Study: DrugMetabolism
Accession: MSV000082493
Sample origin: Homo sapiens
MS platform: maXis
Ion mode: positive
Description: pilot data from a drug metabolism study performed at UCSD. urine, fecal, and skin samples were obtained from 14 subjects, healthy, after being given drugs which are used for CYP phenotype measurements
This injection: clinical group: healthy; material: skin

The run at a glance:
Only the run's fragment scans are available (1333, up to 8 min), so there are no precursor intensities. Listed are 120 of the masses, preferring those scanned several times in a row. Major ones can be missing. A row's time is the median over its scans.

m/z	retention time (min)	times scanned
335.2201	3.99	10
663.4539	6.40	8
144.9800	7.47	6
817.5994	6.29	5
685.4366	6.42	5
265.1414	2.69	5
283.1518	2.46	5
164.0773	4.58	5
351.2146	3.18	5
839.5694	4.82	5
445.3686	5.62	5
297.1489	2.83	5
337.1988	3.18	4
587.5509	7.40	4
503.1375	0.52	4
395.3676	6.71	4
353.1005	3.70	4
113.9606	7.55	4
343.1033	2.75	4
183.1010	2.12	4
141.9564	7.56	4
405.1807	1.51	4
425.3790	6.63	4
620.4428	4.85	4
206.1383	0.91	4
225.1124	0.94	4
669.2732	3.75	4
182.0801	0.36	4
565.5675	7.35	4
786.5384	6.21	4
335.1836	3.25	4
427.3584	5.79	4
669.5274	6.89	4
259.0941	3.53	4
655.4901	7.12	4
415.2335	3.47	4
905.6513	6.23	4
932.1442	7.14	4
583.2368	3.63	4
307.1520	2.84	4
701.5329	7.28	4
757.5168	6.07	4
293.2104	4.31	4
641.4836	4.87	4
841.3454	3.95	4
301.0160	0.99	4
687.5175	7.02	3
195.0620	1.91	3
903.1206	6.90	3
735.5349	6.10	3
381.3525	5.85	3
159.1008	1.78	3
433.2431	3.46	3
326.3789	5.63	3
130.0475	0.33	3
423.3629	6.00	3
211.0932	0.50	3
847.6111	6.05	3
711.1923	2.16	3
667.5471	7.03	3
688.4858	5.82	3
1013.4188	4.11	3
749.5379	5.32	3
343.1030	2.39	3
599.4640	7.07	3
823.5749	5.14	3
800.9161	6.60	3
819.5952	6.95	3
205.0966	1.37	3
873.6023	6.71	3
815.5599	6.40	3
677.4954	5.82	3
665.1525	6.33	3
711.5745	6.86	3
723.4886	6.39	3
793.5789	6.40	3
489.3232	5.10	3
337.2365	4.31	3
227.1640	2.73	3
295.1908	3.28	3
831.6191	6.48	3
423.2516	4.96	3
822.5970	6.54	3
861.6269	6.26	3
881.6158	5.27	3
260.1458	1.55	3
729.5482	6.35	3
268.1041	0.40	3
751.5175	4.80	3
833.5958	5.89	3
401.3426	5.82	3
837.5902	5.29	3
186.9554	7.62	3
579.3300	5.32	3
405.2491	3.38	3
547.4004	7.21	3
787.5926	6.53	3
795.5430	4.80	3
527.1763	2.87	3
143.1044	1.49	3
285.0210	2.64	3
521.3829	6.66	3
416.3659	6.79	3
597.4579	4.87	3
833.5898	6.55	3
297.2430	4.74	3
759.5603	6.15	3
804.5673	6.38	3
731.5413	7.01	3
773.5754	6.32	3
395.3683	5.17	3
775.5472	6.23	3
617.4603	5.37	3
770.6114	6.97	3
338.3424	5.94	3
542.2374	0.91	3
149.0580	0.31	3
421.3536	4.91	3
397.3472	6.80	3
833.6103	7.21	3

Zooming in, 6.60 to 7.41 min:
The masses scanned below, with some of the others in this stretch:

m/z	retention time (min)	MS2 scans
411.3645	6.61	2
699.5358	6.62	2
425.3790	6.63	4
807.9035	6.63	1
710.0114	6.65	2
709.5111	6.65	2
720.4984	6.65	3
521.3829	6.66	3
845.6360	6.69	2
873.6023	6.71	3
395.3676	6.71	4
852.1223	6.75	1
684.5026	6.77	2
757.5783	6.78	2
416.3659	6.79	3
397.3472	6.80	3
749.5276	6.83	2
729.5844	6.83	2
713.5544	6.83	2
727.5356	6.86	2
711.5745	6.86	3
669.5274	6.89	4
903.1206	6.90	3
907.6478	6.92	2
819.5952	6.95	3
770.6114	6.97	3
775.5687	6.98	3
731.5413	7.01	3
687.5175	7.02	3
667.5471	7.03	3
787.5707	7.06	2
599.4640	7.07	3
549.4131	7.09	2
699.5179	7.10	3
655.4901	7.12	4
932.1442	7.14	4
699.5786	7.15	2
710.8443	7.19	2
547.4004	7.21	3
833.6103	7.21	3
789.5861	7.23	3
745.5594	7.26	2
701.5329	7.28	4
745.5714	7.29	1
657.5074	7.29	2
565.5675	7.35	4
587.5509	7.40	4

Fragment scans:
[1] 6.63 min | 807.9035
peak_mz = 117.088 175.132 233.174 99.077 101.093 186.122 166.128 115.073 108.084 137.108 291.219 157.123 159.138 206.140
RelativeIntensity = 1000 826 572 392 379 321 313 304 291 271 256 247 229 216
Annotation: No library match. Formula: undetermined. By mass alone: 157.123 C9H17O2+, 137.108 C8H13N2+.

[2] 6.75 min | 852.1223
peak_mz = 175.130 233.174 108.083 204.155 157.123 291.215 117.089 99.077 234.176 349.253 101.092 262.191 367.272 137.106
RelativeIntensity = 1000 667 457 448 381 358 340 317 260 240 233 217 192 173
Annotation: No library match. Formula: undetermined. By mass alone: 157.123 C9H17O2+.

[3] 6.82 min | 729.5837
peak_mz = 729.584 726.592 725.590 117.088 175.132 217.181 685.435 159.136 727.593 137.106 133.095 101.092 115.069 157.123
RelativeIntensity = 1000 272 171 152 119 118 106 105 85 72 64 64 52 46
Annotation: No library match. Formula: undetermined. By mass alone: 157.123 C9H17O2+, 133.095 C5H13N2O2+.

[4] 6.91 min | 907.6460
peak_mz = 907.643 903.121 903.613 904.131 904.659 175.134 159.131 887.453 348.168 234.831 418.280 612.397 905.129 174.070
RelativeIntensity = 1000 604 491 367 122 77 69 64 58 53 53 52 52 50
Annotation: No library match. Formula: undetermined.

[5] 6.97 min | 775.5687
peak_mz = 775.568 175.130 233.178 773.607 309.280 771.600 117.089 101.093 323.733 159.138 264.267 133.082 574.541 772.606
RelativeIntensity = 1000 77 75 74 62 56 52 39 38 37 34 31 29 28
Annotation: Best ion formula, uncertain: C44H80NaO9+. Another ion of the same compound would help confirm this.

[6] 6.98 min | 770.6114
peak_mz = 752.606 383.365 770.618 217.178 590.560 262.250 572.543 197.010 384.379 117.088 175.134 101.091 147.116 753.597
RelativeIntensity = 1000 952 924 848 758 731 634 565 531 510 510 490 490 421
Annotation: Tentatively the lipid HexCer 38:1;O4 (C44H85NO10, [M+H-H2O]+). Estimated probability 0.58.
Annotated peaks:
  147.116 C11H15+
  217.178 C12H25O3+
  262.250 C18H32N+
  383.365 C28H47+
  384.379 C24H50NO2+
  590.560 C42H72N+
  752.606 C44H82NO8+ loss of H2O
  770.618 C44H84NO9+ (precursor)

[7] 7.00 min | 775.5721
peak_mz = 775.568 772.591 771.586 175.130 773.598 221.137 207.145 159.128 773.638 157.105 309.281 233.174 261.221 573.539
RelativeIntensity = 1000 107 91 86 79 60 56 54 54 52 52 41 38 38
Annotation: Best ion formula, uncertain: C44H80NaO9+. Another ion of the same compound would help confirm this.

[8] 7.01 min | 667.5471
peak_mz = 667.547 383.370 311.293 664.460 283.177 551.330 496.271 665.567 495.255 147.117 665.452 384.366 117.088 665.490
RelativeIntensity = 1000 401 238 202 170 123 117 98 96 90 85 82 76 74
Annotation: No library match. Formula: undetermined. By mass alone: 147.117 C11H15+.

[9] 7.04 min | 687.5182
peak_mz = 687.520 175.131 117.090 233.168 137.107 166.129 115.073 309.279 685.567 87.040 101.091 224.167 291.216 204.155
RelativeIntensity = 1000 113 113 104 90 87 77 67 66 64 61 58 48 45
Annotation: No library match. Formula: undetermined. By mass alone: 137.107 C8H13N2+.

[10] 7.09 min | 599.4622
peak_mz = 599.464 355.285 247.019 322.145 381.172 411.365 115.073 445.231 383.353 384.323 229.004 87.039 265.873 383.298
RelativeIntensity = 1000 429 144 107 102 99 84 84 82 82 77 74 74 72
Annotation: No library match. Formula: undetermined.

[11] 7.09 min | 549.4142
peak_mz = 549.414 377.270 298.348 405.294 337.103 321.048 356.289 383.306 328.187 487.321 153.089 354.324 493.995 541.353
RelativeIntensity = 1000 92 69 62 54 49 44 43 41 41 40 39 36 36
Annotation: Best ion formula, uncertain: C31H58NaO6+. This scan alone may not settle the call.

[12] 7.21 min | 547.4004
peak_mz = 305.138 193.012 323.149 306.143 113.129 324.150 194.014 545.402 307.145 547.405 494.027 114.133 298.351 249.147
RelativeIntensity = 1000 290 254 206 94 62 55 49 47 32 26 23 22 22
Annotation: Ion C33H55O6+, likely [M+H]+ of C33H54O6; structure open. Estimated probability 0.95. Likely class: Benzene and substituted derivatives.
Annotated peaks:
  193.012 C9H5O5+
  305.138 C17H21O5+
  323.149 C17H23O6+
Ranked candidates for C33H54O6 [M+H]+:
  Tris(2-ethylhexyl)trimellitate, CCCCC(CC)COC(=O)c1ccc(C(=O)OCC(CC)CCCC)c(C(=O)OCC(CC)CCCC)c1, p=27%
  trioctyl benzene-1,2,4-tricarboxylate, CCCCCCCCOC(=O)c1ccc(C(=O)OCCCCCCCC)c(C(=O)OCCCCCCCC)c1, p=19%
  tris(6-methylheptyl) benzene-1,2,4-tricarboxylate, CC(C)CCCCCOC(=O)c1ccc(C(=O)OCCCCCC(C)C)c(C(=O)OCCCCCC(C)C)c1, p=5%
  trioctan-2-yl benzene-1,2,4-tricarboxylate, CCCCCCC(C)OC(=O)c1ccc(C(=O)OC(C)CCCCCC)c(C(=O)OC(C)CCCCCC)c1, p=4%
  not listed, p=45%

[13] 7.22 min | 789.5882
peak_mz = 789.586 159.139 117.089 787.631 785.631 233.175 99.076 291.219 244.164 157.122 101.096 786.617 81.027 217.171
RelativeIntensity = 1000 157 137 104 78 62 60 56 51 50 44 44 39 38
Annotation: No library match. Formula: undetermined. By mass alone: 159.139 C9H19O2+.

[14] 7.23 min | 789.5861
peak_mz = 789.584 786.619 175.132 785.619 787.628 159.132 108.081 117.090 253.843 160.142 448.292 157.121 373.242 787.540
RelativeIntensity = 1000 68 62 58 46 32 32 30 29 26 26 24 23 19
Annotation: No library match. Formula: undetermined. By mass alone: 160.142 C7H18N3O+, 108.081 C7H10N+.

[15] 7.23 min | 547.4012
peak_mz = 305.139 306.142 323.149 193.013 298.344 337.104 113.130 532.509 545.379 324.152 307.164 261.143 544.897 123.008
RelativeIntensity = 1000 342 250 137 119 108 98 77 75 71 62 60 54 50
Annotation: [M+H]+ of C33H54O6; a weak lead is Tris(2-ethylhexyl)trimellitate, CCCCC(CC)COC(=O)c1ccc(C(=O)OCC(CC)CCCC)c(C(=O)OCC(CC)CCCC)c1 or something close to it. Estimated probability 0.58. Likely class: Benzene and substituted derivatives.
Annotated peaks:
  193.013 C9H5O5+
  305.139 C17H21O5+
  323.149 C17H23O6+
Ranked candidates for C33H54O6 [M+H]+:
  Tris(2-ethylhexyl)trimellitate, CCCCC(CC)COC(=O)c1ccc(C(=O)OCC(CC)CCCC)c(C(=O)OCC(CC)CCCC)c1, p=42%
  trioctyl benzene-1,2,4-tricarboxylate, CCCCCCCCOC(=O)c1ccc(C(=O)OCCCCCCCC)c(C(=O)OCCCCCCCC)c1, p=21%
  trioctan-2-yl benzene-1,2,4-tricarboxylate, CCCCCCC(C)OC(=O)c1ccc(C(=O)OC(C)CCCCCC)c(C(=O)OC(C)CCCCCC)c1, p=4%
  CCCCCC(C)COC(=O)c1ccc(C(=O)OCCC(C)CCCC)c(C(=O)OCCCCC(C)CC)c1, p=3%
  not listed, p=30%

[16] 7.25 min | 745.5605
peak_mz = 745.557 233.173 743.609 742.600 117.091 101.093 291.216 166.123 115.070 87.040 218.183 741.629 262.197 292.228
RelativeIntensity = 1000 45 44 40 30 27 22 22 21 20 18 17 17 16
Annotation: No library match. Formula: undetermined. By mass alone: 166.123 C10H16NO+.

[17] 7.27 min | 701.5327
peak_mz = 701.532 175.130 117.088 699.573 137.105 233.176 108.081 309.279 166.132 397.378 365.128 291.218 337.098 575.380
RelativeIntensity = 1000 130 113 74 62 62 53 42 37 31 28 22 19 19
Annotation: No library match. Formula: undetermined. By mass alone: 108.081 C7H10N+.

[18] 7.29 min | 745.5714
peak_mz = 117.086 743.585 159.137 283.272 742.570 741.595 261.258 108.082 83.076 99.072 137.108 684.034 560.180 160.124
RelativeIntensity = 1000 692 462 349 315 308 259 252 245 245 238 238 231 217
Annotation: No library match. Formula: undetermined. By mass alone: 137.108 C8H13N2+, 108.082 C7H10N+.

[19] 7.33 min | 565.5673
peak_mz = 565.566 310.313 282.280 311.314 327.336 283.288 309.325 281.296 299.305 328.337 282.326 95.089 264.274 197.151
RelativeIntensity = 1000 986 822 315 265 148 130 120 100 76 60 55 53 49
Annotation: Composition C36H73N2O2+; not identified further. Estimated probability 1.00.
Annotated peaks:
  197.151 C12H21O2+
  281.296 C18H37N2+
  282.280 C18H36NO+
  299.305 C18H39N2O+
  309.325 C20H41N2+
  327.336 C20H43N2O+
  565.566 C36H73N2O2+ (precursor)

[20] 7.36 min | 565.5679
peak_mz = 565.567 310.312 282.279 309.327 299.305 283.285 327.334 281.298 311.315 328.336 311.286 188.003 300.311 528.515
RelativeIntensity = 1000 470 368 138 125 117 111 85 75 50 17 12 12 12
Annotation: [M+H]+ of C36H72N2O2; probably N-[2-(hexadecanoylamino)ethyl]octadecanamide, CCCCCCCCCCCCCCCCCC(=O)NCCNC(=O)CCCCCCCCCCCCCCC or a near isomer. Estimated probability 0.72.
Annotated peaks:
  282.279 C18H36NO+
  299.305 C18H39N2O+
  309.327 C20H41N2+
  310.312 C20H40NO+
  327.334 C20H43N2O+
  565.567 C36H73N2O2+ (precursor)

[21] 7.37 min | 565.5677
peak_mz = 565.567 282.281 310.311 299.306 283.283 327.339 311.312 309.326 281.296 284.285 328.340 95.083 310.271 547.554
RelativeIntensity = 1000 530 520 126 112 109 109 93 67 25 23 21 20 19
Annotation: Composition C36H73N2O2+; not identified further.

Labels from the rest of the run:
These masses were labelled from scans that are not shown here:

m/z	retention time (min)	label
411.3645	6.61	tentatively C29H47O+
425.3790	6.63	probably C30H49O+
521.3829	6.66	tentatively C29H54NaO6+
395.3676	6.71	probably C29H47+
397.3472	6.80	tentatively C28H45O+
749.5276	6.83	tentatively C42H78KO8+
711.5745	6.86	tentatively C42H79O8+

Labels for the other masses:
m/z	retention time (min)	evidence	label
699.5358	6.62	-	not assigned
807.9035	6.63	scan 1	not assigned
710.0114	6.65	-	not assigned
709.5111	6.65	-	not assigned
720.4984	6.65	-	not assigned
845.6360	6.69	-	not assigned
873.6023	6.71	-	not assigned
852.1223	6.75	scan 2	not assigned
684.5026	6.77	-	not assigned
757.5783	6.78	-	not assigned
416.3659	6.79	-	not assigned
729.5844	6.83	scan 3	not assigned
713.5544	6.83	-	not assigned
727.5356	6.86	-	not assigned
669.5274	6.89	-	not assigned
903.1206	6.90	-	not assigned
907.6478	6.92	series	probably an ethoxylated polymer, one of a series 44.026 Da apart in neutral mass
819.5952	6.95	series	probably an ethoxylated polymer, one of a series 44.026 Da apart in neutral mass
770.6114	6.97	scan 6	tentatively HexCer 38:1;O4, C44H85NO10 [M+H-H2O]+
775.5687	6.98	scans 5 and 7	tentatively C44H80NaO9+, in a PEG-type series, so probably a contaminant
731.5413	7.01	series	probably an ethoxylated polymer, one of a series 44.026 Da apart in neutral mass
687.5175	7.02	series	probably an ethoxylated polymer, one of a series 44.026 Da apart in neutral mass
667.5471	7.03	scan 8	not assigned
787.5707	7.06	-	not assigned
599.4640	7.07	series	probably an ethoxylated polymer, one of a series 44.026 Da apart in neutral mass
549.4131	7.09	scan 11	tentatively C31H58NaO6+
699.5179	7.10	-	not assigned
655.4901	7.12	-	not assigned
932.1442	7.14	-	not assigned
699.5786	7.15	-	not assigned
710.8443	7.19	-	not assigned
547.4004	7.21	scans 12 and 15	tentatively Tris(2-ethylhexyl)trimellitate or an isomer, C33H54O6 [M+H]+, usually a lab contaminant
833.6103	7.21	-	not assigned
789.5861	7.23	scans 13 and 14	not assigned
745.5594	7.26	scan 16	not assigned
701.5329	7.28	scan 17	not assigned
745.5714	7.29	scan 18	not assigned
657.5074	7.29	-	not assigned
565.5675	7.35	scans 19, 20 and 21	likely N-[2-(hexadecanoylamino)ethyl]octadecanamide or an isomer, C36H72N2O2 [M+H]+, usually a lab contaminant
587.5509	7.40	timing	probably [M+Na]+ of the molecule that gives 565.5675 (likely N-[2-(hexadecanoylamino)ethyl]octadecanamide or an isomer), usually a lab contaminant

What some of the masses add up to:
- At 7.35 min, 2 masses probably come from one molecule, likely N-[2-(hexadecanoylamino)ethyl]octadecanamide or an isomer (C36H72N2O2), usually a lab contaminant: 565.5675 [M+H]+ and 587.5509 [M+Na]+.